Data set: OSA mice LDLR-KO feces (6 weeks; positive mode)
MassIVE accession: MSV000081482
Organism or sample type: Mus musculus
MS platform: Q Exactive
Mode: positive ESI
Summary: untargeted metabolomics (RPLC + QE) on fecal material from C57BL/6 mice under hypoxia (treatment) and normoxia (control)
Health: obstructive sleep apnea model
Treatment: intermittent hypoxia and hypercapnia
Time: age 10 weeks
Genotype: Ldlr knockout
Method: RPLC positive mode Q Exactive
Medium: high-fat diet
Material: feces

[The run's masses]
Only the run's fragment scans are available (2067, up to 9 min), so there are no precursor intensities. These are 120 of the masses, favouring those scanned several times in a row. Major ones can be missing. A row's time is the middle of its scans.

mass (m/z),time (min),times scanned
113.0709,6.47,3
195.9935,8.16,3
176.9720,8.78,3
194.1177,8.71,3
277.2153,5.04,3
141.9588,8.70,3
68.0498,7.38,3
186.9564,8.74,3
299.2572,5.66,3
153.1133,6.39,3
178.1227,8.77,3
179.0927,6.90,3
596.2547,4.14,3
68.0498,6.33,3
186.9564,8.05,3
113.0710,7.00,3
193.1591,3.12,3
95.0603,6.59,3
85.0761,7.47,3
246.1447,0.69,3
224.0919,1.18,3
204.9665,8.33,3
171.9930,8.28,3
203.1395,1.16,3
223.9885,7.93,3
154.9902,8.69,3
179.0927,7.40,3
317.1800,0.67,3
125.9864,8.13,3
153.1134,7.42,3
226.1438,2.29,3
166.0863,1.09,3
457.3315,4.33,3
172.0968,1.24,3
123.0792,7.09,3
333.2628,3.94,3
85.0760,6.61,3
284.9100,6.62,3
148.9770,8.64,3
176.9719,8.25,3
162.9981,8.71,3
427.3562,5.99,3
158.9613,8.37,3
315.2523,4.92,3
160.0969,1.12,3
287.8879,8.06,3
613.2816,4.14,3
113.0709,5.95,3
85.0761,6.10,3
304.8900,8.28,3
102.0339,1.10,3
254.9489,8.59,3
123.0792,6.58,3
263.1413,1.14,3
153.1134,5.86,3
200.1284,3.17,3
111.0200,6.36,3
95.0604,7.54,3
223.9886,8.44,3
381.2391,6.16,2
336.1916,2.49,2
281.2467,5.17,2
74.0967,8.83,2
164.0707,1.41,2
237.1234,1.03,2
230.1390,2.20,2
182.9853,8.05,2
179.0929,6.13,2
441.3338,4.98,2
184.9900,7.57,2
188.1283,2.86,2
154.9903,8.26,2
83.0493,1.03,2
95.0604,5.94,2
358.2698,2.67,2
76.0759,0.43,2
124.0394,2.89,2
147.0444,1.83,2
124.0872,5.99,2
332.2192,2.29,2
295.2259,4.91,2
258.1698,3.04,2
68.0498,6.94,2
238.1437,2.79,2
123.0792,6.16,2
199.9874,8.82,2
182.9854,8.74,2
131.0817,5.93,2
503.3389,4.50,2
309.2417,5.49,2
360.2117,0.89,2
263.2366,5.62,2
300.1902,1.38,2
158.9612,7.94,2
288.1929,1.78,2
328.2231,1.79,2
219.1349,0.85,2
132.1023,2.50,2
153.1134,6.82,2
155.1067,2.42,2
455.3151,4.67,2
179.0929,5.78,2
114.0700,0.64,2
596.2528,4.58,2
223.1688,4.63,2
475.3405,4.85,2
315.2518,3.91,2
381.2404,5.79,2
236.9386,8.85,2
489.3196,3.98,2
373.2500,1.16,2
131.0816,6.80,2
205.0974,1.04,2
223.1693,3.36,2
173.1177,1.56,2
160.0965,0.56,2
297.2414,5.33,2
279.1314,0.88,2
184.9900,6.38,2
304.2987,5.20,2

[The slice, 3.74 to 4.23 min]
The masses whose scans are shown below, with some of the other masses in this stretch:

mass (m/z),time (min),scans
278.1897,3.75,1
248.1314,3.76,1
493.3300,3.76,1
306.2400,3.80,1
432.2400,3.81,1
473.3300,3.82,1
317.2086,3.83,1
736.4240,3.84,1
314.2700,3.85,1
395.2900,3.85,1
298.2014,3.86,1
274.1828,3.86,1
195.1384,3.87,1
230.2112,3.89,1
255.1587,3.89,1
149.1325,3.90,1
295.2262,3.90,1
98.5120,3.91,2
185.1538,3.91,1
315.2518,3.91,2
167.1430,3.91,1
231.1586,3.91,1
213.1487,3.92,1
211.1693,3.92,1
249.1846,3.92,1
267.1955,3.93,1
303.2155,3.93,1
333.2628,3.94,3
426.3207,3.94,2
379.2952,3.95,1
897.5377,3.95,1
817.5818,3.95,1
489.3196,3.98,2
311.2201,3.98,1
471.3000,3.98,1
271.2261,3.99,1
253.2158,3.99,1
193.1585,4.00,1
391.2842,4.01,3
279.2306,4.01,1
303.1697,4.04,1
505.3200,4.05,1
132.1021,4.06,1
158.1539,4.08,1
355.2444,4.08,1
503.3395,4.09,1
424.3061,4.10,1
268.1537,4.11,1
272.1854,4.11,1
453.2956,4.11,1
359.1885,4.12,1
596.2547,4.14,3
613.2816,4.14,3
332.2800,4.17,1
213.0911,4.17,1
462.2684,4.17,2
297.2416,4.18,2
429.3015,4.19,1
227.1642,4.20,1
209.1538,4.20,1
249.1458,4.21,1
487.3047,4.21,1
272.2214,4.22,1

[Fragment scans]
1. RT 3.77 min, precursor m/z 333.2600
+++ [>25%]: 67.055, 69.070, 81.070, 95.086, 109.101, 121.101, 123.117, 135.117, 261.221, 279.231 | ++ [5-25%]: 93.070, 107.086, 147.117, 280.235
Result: Likely formula C18H36O5 ([M+H]+, ion C18H37O5+). Estimated probability 0.97.
Fragment ions:
m/z 67.055 C5H7+
m/z 69.070 C5H9+
m/z 81.070 C6H9+
m/z 93.070 C7H9+
m/z 95.086 C7H11+
m/z 107.086 C8H11+
m/z 109.101 C8H13+
m/z 123.117 C9H15+
m/z 135.117 C10H15+
m/z 147.117 C11H15+
m/z 261.221 C18H29O+
m/z 279.231 C18H31O2+ loss of 3 H2O
Ranked candidates for C18H36O5 [M+H]+:
CCCCCC(O)C(O)CC(O)CCCCCCCCC(=O)O (in silico): 0.05
9,10,13-trihydroxystearic acid, CCCCCC(O)CCC(O)C(O)CCCCCCCC(=O)O: 0.04
9,12,13-trihydroxyoctadecanoic acid, CCCCCC(O)C(O)CCC(O)CCCCCCCC(=O)O (in silico): 0.03
other: 0.88

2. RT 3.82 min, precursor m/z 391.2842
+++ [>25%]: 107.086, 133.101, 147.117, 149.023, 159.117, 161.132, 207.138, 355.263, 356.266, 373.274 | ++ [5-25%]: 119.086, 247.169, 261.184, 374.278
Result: Ion formula C24H39O4+; adduct and structure open. Estimated probability 1.00.
Fragment ions:
m/z 107.086 C8H11+
m/z 119.086 C9H11+
m/z 133.101 C10H13+
m/z 147.117 C11H15+
m/z 149.023 C8H5O3+
m/z 159.117 C12H15+
m/z 161.132 C12H17+
m/z 207.138 C13H19O2+
m/z 247.169 C16H23O2+
m/z 261.184 C17H25O2+
m/z 355.263 C24H35O2+ loss of 2 H2O
m/z 373.274 C24H37O3+ loss of H2O

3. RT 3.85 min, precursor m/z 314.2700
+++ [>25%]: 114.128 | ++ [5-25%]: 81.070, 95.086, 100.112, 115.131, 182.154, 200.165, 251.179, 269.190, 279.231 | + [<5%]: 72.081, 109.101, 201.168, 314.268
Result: Ion formula C18H36NO3+; adduct and structure open. Estimated probability 1.00.
Fragment ions:
m/z 72.081 C4H10N+
m/z 81.070 C6H9+
m/z 95.086 C7H11+
m/z 100.112 C6H14N+
m/z 114.128 C7H16N+
m/z 182.154 C11H20NO+
m/z 200.165 C11H22NO2+
m/z 279.231 C18H31O2+ loss of H2O + NH3
m/z 314.268 C18H36NO3+ precursor

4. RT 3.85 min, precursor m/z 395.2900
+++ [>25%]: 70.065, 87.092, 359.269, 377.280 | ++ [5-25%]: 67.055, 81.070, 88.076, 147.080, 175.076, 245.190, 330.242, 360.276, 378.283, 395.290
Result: Likely formula C22H38N2O4 ([M+H]+, ion C22H39N2O4+). Estimated probability 0.84.
Fragment ions:
m/z 67.055 C5H7+
m/z 70.065 C4H8N+
m/z 81.070 C6H9+
m/z 87.092 C4H11N2+
m/z 88.076 C4H10NO+
m/z 147.080 C10H11O+
m/z 175.076 C11H11O2+
m/z 245.190 C17H25O+
m/z 330.242 C21H32NO2+
m/z 359.269 C22H35N2O2+ loss of 2 H2O
m/z 377.280 C22H37N2O3+ loss of H2O
m/z 395.290 C22H39N2O4+ precursor

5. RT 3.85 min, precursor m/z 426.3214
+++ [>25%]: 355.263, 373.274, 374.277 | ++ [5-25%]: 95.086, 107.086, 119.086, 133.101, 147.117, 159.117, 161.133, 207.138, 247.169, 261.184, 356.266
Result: cholic acid, CC(CCC(=O)O)C1CCC2C3C(O)CC4CC(O)CCC4(C)C3CC(O)C12C or a close isomer (C24H40O5, [M+NH4]+). Estimated probability 0.95. Likely class: Steroids and steroid derivatives.
Fragment ions:
m/z 95.086 C7H11+
m/z 107.086 C8H11+
m/z 119.086 C9H11+
m/z 133.101 C10H13+
m/z 147.117 C11H15+
m/z 159.117 C12H15+
m/z 161.133 C12H17+
m/z 207.138 C13H19O2+
m/z 355.263 C24H35O2+
m/z 373.274 C24H37O3+ loss of 2 H2O + NH3
Ranked candidates for C24H40O5 [M+NH4]+:
cholic acid, CC(CCC(=O)O)C1CCC2C3C(O)CC4CC(O)CCC4(C)C3CC(O)C12C: 0.44
Muricholic acid, CC(CCC(=O)O)C1CCC2C3C(O)C(O)C4CC(O)CCC4(C)C3CCC12C: 0.10
CC(CCC(=O)O)C1C(O)CC2C3C(O)CC4CCCCC4(C)C3CC(O)C21C: 0.07
CC(CCC(=O)O)C1CC(O)C2C3CCC4CC(O)CCC4(C)C3C(O)CC12C: 0.05
1,3,12-Trihydroxycholan-24-oic acid, CC(CCC(=O)O)C1CCC2C3CCC4CC(O)CC(O)C4(C)C3CC(O)C12C: 0.04
other: 0.30

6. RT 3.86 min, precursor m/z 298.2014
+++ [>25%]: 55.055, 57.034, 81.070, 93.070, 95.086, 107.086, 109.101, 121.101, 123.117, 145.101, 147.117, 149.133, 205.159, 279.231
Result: Ion formula C16H28NO4+; adduct and structure open. Estimated probability 0.99.
Fragment ions:
m/z 55.055 C4H7+
m/z 57.034 C3H5O+
m/z 81.070 C6H9+
m/z 93.070 C7H9+
m/z 95.086 C7H11+
m/z 107.086 C8H11+
m/z 109.101 C8H13+
m/z 123.117 C9H15+
m/z 145.101 C11H13+
m/z 147.117 C11H15+
m/z 149.133 C11H17+
m/z 205.159 C14H21O+ loss of C2H7NO3

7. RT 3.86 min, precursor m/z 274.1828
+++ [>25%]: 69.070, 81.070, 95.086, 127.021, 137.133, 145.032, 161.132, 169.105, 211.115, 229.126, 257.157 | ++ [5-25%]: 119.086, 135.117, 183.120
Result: Ion formula C14H28NO2S+; adduct and structure open. Estimated probability 0.93.
Fragment ions:
m/z 69.070 C5H9+
m/z 81.070 C6H9+
m/z 95.086 C7H11+
m/z 119.086 C9H11+
m/z 127.021 C6H7OS+
m/z 135.117 C10H15+
m/z 137.133 C10H17+
m/z 145.032 C6H9O2S+
m/z 161.132 C12H17+
m/z 169.105 C10H17S+
m/z 183.120 C11H19S+ loss of C3H9NO2
m/z 211.115 C12H19OS+
m/z 229.126 C12H21O2S+ loss of C2H7N
m/z 257.157 C14H25O2S+ loss of NH3

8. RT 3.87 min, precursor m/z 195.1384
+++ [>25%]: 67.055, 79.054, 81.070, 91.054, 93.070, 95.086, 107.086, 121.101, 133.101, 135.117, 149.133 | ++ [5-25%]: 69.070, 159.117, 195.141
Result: Ion formula C12H19O2+; adduct and structure open. Estimated probability 0.92.
Fragment ions:
m/z 67.055 C5H7+
m/z 69.070 C5H9+
m/z 79.054 C6H7+
m/z 81.070 C6H9+
m/z 91.054 C7H7+
m/z 93.070 C7H9+
m/z 95.086 C7H11+
m/z 107.086 C8H11+ loss of C4H8O2
m/z 133.101 C10H13+ loss of C2H6O2
m/z 135.117 C10H15+ loss of C2H4O2
m/z 149.133 C11H17+ loss of CH2O2
m/z 159.117 C12H15+ loss of 2 H2O

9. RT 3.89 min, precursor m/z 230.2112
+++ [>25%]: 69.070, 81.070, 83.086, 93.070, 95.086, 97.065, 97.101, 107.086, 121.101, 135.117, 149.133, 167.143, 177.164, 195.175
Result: Ion formula C13H28NO2+; adduct and structure open. Estimated probability 0.98.
Fragment ions:
m/z 69.070 C5H9+
m/z 81.070 C6H9+
m/z 83.086 C6H11+
m/z 93.070 C7H9+
m/z 95.086 C7H11+
m/z 97.065 C6H9O+
m/z 97.101 C7H13+
m/z 107.086 C8H11+
m/z 135.117 C10H15+
m/z 149.133 C11H17+
m/z 167.143 C11H19O+
m/z 177.164 C13H21+ loss of 2 H2O + NH3
m/z 195.175 C13H23O+ loss of H2O + NH3

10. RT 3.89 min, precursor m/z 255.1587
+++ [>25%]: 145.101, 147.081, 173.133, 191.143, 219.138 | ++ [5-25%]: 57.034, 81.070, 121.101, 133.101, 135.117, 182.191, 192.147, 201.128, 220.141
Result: Likely formula C14H22O4 ([M+H]+, ion C14H23O4+). Estimated probability 0.82.
Fragment ions:
m/z 57.034 C3H5O+
m/z 81.070 C6H9+
m/z 133.101 C10H13+
m/z 135.117 C10H15+
m/z 145.101 C11H13+
m/z 173.133 C13H17+
m/z 191.143 C13H19O+ loss of CH2O2 + H2O
m/z 201.128 C14H17O+ loss of 3 H2O
m/z 219.138 C14H19O2+ loss of 2 H2O

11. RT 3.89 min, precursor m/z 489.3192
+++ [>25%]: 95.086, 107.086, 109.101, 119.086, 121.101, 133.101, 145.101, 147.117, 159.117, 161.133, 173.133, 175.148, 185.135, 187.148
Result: Ion formula C29H45O6+; adduct and structure open. This ion alone may not settle the call. Estimated probability 0.96.
Fragment ions:
m/z 95.086 C7H11+
m/z 107.086 C8H11+
m/z 109.101 C8H13+
m/z 119.086 C9H11+
m/z 133.101 C10H13+
m/z 145.101 C11H13+
m/z 147.117 C11H15+
m/z 159.117 C12H15+
m/z 161.133 C12H17+
m/z 173.133 C13H17+
m/z 175.148 C13H19+
m/z 187.148 C14H19+

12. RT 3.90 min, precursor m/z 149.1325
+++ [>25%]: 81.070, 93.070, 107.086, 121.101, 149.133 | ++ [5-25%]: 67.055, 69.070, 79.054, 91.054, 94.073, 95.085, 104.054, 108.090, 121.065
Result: Ion formula C11H17+; adduct and structure open. Estimated probability 1.00.
Fragment ions:
m/z 67.055 C5H7+ loss of C6H10
m/z 69.070 C5H9+ loss of C6H8
m/z 79.054 C6H7+ loss of C5H10
m/z 81.070 C6H9+ loss of C5H8
m/z 91.054 C7H7+ loss of C4H10
m/z 93.070 C7H9+ loss of C4H8
m/z 95.085 C7H11+ loss of C4H6
m/z 107.086 C8H11+ loss of C3H6
m/z 149.133 C11H17+ precursor

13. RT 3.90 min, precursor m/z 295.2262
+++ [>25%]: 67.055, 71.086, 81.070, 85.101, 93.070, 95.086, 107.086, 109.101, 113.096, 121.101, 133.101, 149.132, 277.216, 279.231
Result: Ion formula C18H31O3+; adduct and structure open. Estimated probability 1.00.
Fragment ions:
m/z 67.055 C5H7+
m/z 71.086 C5H11+
m/z 81.070 C6H9+
m/z 85.101 C6H13+
m/z 93.070 C7H9+
m/z 95.086 C7H11+
m/z 107.086 C8H11+
m/z 109.101 C8H13+
m/z 113.096 C7H13O+
m/z 133.101 C10H13+
m/z 149.132 C11H17+
m/z 277.216 C18H29O2+ loss of H2O

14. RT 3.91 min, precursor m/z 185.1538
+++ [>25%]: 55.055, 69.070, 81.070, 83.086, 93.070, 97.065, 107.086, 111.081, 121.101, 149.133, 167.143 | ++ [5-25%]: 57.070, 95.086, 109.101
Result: Ion formula C11H21O2+; adduct and structure open. Estimated probability 1.00.
Fragment ions:
m/z 55.055 C4H7+
m/z 57.070 C4H9+
m/z 69.070 C5H9+
m/z 81.070 C6H9+
m/z 83.086 C6H11+
m/z 93.070 C7H9+
m/z 95.086 C7H11+ loss of C4H10O2
m/z 97.065 C6H9O+ loss of C5H12O
m/z 107.086 C8H11+
m/z 109.101 C8H13+ loss of C3H8O2
m/z 111.081 C7H11O+ loss of C4H10O
m/z 149.133 C11H17+ loss of 2 H2O
m/z 167.143 C11H19O+ loss of H2O

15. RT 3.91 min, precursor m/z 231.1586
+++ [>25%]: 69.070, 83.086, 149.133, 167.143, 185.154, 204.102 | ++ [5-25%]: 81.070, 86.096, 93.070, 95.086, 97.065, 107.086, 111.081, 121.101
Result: Level 2: Dodecanedioic acid | C12H22O4 | [M+H]+ | O=C(O)CCCCCCCCCCC(=O)O Lipid shorthand: FA 12:1;O2. Branching and double-bond position are not determined by this spectrum.
Fragment ions:
m/z 69.070 C5H9+
m/z 81.070 C6H9+
m/z 83.086 C6H11+
m/z 93.070 C7H9+
m/z 95.086 C7H11+
m/z 97.065 C6H9O+
m/z 107.086 C8H11+
m/z 111.081 C7H11O+
m/z 149.133 C11H17+
m/z 167.143 C11H19O+ loss of CH2O2 + H2O
m/z 185.154 C11H21O2+ loss of CH2O2

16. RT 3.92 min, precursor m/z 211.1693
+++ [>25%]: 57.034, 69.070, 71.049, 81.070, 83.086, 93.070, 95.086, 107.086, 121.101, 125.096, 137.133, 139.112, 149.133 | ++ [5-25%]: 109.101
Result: Likely formula C13H22O2 ([M+H]+, ion C13H23O2+). Estimated probability 0.84.
Fragment ions:
m/z 57.034 C3H5O+
m/z 69.070 C5H9+
m/z 71.049 C4H7O+
m/z 81.070 C6H9+
m/z 83.086 C6H11+
m/z 93.070 C7H9+
m/z 95.086 C7H11+
m/z 107.086 C8H11+
m/z 109.101 C8H13+
m/z 125.096 C8H13O+ loss of C5H10O
m/z 137.133 C10H17+ loss of C3H6O2
m/z 139.112 C9H15O+ loss of C4H8O
m/z 149.133 C11H17+ loss of C2H6O2

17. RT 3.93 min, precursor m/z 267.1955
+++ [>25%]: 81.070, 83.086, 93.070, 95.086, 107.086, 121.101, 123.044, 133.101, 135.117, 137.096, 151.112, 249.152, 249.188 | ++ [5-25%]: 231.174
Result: Ion formula C16H27O3+; adduct and structure open. Estimated probability 0.99.
Fragment ions:
m/z 81.070 C6H9+
m/z 83.086 C6H11+
m/z 93.070 C7H9+
m/z 95.086 C7H11+
m/z 107.086 C8H11+
m/z 123.044 C7H7O2+
m/z 133.101 C10H13+
m/z 135.117 C10H15+
m/z 137.096 C9H13O+
m/z 151.112 C10H15O+
m/z 231.174 C16H23O+ loss of 2 H2O

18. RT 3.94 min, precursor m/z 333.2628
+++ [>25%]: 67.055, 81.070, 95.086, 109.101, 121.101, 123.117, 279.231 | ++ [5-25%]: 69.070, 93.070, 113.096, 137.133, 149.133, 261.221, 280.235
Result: Likely formula C18H36O5 ([M+H]+, ion C18H37O5+). Estimated probability 0.98. Likely class: Fatty Acyls.
Fragment ions:
m/z 67.055 C5H7+
m/z 69.070 C5H9+
m/z 81.070 C6H9+
m/z 93.070 C7H9+
m/z 95.086 C7H11+
m/z 109.101 C8H13+
m/z 113.096 C7H13O+
m/z 123.117 C9H15+
m/z 137.133 C10H17+
m/z 149.133 C11H17+
m/z 261.221 C18H29O+
m/z 279.231 C18H31O2+ loss of 3 H2O
Ranked candidates for C18H36O5 [M+H]+:
CCCCCC(O)C(O)CC(O)CCCCCCCCC(=O)O (in silico): 0.05
9,10,13-trihydroxystearic acid, CCCCCC(O)CCC(O)C(O)CCCCCCCC(=O)O: 0.04
9,12,13-trihydroxyoctadecanoic acid, CCCCCC(O)C(O)CCC(O)CCCCCCCC(=O)O (in silico): 0.03
other: 0.88

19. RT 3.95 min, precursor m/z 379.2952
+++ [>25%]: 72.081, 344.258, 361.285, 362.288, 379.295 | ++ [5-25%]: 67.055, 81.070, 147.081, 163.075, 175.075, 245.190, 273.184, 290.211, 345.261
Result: Likely formula C22H38N2O3 ([M+H]+, ion C22H39N2O3+). Estimated probability 0.89.
Fragment ions:
m/z 67.055 C5H7+
m/z 72.081 C4H10N+
m/z 81.070 C6H9+
m/z 147.081 C10H11O+
m/z 163.075 C10H11O2+
m/z 175.075 C11H11O2+
m/z 245.190 C17H25O+
m/z 290.211 C18H28NO2+ loss of C4H11NO
m/z 344.258 C22H34NO2+ loss of H2O + NH3
m/z 361.285 C22H37N2O2+ loss of H2O
m/z 379.295 C22H39N2O3+ precursor

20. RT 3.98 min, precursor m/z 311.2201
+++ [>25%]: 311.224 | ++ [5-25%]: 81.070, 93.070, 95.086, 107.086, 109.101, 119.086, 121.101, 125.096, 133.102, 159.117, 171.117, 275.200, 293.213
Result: Ion formula C18H31O4+; adduct and structure open. Estimated probability 1.00. Likely class: Fatty Acyls.
Fragment ions:
m/z 81.070 C6H9+
m/z 93.070 C7H9+
m/z 95.086 C7H11+
m/z 107.086 C8H11+
m/z 109.101 C8H13+
m/z 119.086 C9H11+
m/z 125.096 C8H13O+
m/z 133.102 C10H13+
m/z 159.117 C12H15+
m/z 171.117 C13H15+
m/z 275.200 C18H27O2+ loss of 2 H2O
m/z 293.213 C18H29O3+ loss of H2O
m/z 311.224 C18H31O4+ precursor

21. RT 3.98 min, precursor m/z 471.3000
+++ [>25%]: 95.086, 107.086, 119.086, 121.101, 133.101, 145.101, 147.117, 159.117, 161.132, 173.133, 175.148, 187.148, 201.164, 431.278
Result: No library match. Tentative formulas, best first: C31H39N2O2+ 0.15. Low-mass fragments fit 173.133 C13H17+, 161.132 C12H17+, 159.117 C12H15+, 147.117 C11H15+, 145.101 C11H13+, 133.101 C10H13+, 119.086 C9H11+, 107.086 C8H11+, 95.086 C7H11+.

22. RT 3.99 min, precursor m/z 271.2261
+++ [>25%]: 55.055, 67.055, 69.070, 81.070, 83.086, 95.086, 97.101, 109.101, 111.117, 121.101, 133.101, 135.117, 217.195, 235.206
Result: Level 3: related to FA 16:1, with +O (+15.9949 Da). Likely C16H30O3, observed as [M+H]+. Most simply an extra oxygen (hydroxylated or oxidized form), position undetermined. The link is tentative.
Fragment ions:
m/z 55.055 C4H7+
m/z 67.055 C5H7+
m/z 69.070 C5H9+
m/z 81.070 C6H9+
m/z 83.086 C6H11+
m/z 95.086 C7H11+
m/z 97.101 C7H13+
m/z 109.101 C8H13+
m/z 111.117 C8H15+
m/z 135.117 C10H15+
m/z 235.206 C16H27O+ loss of 2 H2O

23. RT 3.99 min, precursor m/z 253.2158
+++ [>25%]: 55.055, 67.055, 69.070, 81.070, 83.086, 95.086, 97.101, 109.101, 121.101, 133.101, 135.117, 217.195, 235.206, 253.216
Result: Elutes with scan 22, and the two masses fit one molecule, C16H30O3, as [M+H]+ there and [M+H-H2O]+ here. That would make the ion C16H29O2+.
Fragment ions:
m/z 55.055 C4H7+
m/z 67.055 C5H7+
m/z 69.070 C5H9+
m/z 81.070 C6H9+
m/z 83.086 C6H11+
m/z 95.086 C7H11+
m/z 97.101 C7H13+
m/z 109.101 C8H13+
m/z 133.101 C10H13+
m/z 135.117 C10H15+
m/z 217.195 C16H25+ loss of 2 H2O
m/z 235.206 C16H27O+ loss of H2O
m/z 253.216 C16H29O2+ precursor

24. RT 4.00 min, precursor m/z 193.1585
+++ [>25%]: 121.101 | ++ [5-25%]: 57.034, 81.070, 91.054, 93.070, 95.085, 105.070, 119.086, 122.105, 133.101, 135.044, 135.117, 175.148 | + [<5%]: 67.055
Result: Appears at about the same time as scan 16, and the two masses fit one molecule, C13H22O2, as [M+H]+ there and [M+H-H2O]+ here. That would make the ion C13H21O+.
Fragment ions:
m/z 57.034 C3H5O+
m/z 67.055 C5H7+
m/z 81.070 C6H9+
m/z 91.054 C7H7+
m/z 93.070 C7H9+
m/z 95.085 C7H11+ loss of C6H10O
m/z 105.070 C8H9+ loss of C5H12O
m/z 119.086 C9H11+ loss of C4H10O
m/z 133.101 C10H13+ loss of C3H8O
m/z 135.117 C10H15+ loss of C3H6O
m/z 175.148 C13H19+ loss of H2O
Ranked candidates for C13H20O [M+H]+:
1-(2,4-dimethylcyclohex-3-en-1-yl)pent-1-en-3-one, CCC(=O)C=CC1CCC(C)=CC1C: 0.13
1-(2,6,6-trimethylcyclohexa-1,3-dien-1-yl)butan-2-one, CCC(=O)CC1=C(C)C=CCC1(C)C: 0.06
other: 0.81

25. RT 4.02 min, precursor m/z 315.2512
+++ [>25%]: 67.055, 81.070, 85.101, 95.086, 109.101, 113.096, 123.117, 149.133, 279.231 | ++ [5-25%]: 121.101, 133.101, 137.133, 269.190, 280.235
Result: This mass peaks at the same time as that of scan 1, and the two masses fit one molecule, C18H36O5, as [M+H]+ there and [M+H-H2O]+ here. So this ion is probably C18H35O4+.
Fragment ions:
m/z 67.055 C5H7+
m/z 81.070 C6H9+
m/z 85.101 C6H13+
m/z 95.086 C7H11+
m/z 109.101 C8H13+
m/z 113.096 C7H13O+
m/z 123.117 C9H15+
m/z 133.101 C10H13+
m/z 137.133 C10H17+
m/z 149.133 C11H17+
m/z 279.231 C18H31O2+ loss of 2 H2O

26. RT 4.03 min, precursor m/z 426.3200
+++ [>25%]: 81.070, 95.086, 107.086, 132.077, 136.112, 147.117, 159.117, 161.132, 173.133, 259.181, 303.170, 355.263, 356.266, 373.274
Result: Ion formula C24H44NO5+; adduct and structure open. Estimated probability 1.00. Likely class: Steroids and steroid derivatives.
Fragment ions:
m/z 81.070 C6H9+
m/z 95.086 C7H11+
m/z 107.086 C8H11+
m/z 147.117 C11H15+
m/z 159.117 C12H15+
m/z 161.132 C12H17+
m/z 173.133 C13H17+
m/z 355.263 C24H35O2+
m/z 373.274 C24H37O3+ loss of 2 H2O + NH3

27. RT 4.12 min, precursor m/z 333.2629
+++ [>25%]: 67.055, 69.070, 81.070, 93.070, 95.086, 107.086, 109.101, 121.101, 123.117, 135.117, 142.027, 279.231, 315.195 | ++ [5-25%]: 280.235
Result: Level 3: related to the [M+H]+ ion of 13,14-dihydro Prostaglandin F1-alpha, CCCCCC(O)CCC1C(O)CC(O)C1CCCCCCC(=O)O, with -C2H2 (-26.0157 Da). Formula C18H36O5, [M+H]+. The formula is firmer than the structure.
Fragment ions:
m/z 67.055 C5H7+
m/z 69.070 C5H9+
m/z 81.070 C6H9+
m/z 93.070 C7H9+
m/z 95.086 C7H11+
m/z 107.086 C8H11+
m/z 109.101 C8H13+
m/z 123.117 C9H15+
m/z 135.117 C10H15+
m/z 279.231 C18H31O2+ loss of 3 H2O

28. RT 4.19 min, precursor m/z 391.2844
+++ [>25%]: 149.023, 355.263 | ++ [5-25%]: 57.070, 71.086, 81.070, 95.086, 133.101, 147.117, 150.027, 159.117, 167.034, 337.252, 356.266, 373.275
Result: Ion formula C24H39O4+; adduct and structure open. Estimated probability 1.00. Likely class: Steroids and steroid derivatives.
Fragment ions:
m/z 57.070 C4H9+
m/z 71.086 C5H11+
m/z 81.070 C6H9+
m/z 95.086 C7H11+
m/z 133.101 C10H13+
m/z 147.117 C11H15+
m/z 149.023 C8H5O3+
m/z 159.117 C12H15+
m/z 167.034 C8H7O4+
m/z 337.252 C24H33O+ loss of 3 H2O
m/z 355.263 C24H35O2+ loss of 2 H2O
m/z 373.275 C24H37O3+ loss of H2O

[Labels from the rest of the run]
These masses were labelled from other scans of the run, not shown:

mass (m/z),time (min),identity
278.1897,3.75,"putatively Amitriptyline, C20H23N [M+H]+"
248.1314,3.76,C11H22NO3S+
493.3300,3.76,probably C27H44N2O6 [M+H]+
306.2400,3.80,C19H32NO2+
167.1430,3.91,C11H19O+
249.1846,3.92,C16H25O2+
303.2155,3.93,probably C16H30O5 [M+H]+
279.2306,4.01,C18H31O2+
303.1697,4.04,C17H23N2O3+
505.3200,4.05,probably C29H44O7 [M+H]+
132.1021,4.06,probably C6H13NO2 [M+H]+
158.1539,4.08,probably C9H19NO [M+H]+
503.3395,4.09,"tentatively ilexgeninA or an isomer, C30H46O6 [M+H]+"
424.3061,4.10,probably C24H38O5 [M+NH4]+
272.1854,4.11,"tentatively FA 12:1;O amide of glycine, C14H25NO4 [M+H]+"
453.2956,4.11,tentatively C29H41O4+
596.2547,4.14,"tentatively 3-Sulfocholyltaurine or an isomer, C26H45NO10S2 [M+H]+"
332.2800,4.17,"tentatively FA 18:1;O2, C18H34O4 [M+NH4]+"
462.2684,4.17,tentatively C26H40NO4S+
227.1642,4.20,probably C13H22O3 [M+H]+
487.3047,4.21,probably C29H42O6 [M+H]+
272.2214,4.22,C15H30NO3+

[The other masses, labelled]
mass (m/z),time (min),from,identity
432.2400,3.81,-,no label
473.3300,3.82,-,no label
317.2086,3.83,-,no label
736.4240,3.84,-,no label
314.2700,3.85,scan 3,C18H36NO3+
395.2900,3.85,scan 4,probably C22H38N2O4 [M+H]+
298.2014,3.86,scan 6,C16H28NO4+
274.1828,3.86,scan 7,C14H28NO2S+
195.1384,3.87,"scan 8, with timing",probably [M+H-2H2O]+ of the molecule that gives 231.1586 (putatively Dodecanedioic acid or an isomer)
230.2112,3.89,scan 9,C13H28NO2+
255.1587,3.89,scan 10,probably C14H22O4 [M+H]+
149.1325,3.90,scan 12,C11H17+
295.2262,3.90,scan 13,C18H31O3+
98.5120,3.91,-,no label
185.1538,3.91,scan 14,C11H21O2+
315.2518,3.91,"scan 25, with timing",probably [M+H-H2O]+ of the molecule that gives 333.2628 (C18H36O5)
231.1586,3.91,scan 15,"putatively Dodecanedioic acid or an isomer, C12H22O4 [M+H]+"
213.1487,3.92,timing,probably [M+H-H2O]+ of the molecule that gives 231.1586 (putatively Dodecanedioic acid or an isomer)
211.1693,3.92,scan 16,probably C13H22O2 [M+H]+
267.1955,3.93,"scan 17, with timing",probably [M+H-2H2O]+ of the molecule that gives 303.2155 (C16H30O5)
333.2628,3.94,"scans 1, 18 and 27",probably C18H36O5 [M+H]+
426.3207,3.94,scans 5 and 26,"cholic acid or an isomer, C24H40O5 [M+NH4]+"
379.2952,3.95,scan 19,probably C22H38N2O3 [M+H]+
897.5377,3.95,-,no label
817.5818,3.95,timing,probably [2M+H]+ of the molecule that gives 426.3207 (cholic acid or an isomer)
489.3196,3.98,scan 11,probably C29H45O6+
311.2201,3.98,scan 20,"C18H31O4+, in a PEG-type series, so probably a contaminant"
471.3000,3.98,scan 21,no label
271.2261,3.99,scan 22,probably C16H30O3 [M+H]+
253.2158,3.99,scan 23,C16H29O2+
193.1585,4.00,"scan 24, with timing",probably [M+H-H2O]+ of the molecule that gives 211.1693 (C13H22O2)
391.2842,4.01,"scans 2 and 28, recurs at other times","C24H39O4+ (perhaps background, or a peak's tail)"
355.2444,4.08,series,"likely an ethoxylated polymer, one of a series 44.026 Da apart in neutral mass"
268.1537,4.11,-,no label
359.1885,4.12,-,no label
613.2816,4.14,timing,probably [M+NH4]+ of the molecule that gives 596.2547 (tentatively 3-Sulfocholyltaurine or an isomer)
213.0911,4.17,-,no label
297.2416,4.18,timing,probably [M+H-H2O]+ of the molecule that gives 332.2800 (tentatively FA 18:1;O2)
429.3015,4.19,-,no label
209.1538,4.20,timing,probably [M+H-H2O]+ of the molecule that gives 227.1642 (C13H22O3)
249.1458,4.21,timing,probably [M+Na]+ of the molecule that gives 227.1642 (C13H22O3)

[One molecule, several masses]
- At 3.91 min, 3 masses probably come from one molecule, putatively Dodecanedioic acid or an isomer (C12H22O4): 231.1586 [M+H]+, 213.1487 [M+H-H2O]+ and 195.1384 [M+H-2H2O]+.
- At 3.92 min, 2 masses probably come from one molecule, C13H22O2: 211.1693 [M+H]+ and 193.1585 [M+H-H2O]+.
- At 3.93 min, 2 masses probably come from one molecule, C16H30O5: 303.2155 [M+H]+ and 267.1955 [M+H-2H2O]+.
- At 3.94 min, 2 masses probably come from one molecule, C18H36O5: 333.2628 [M+H]+ and 315.2518 [M+H-H2O]+.
- At 3.94 min, 2 masses probably come from one molecule, cholic acid or an isomer (C24H40O5): 426.3207 [M+NH4]+ and 817.5818 [2M+H]+.
- At 4.14 min, 2 masses probably come from one molecule, tentatively 3-Sulfocholyltaurine or an isomer (C26H45NO10S2): 596.2547 [M+H]+ and 613.2816 [M+NH4]+.
- At 4.17 min, 2 masses probably come from one molecule, tentatively FA 18:1;O2 (C18H34O4): 332.2800 [M+NH4]+ and 297.2416 [M+H-H2O]+.
- At 4.20 min, 3 masses probably come from one molecule, C13H22O3: 227.1642 [M+H]+, 249.1458 [M+Na]+ and 209.1538 [M+H-H2O]+.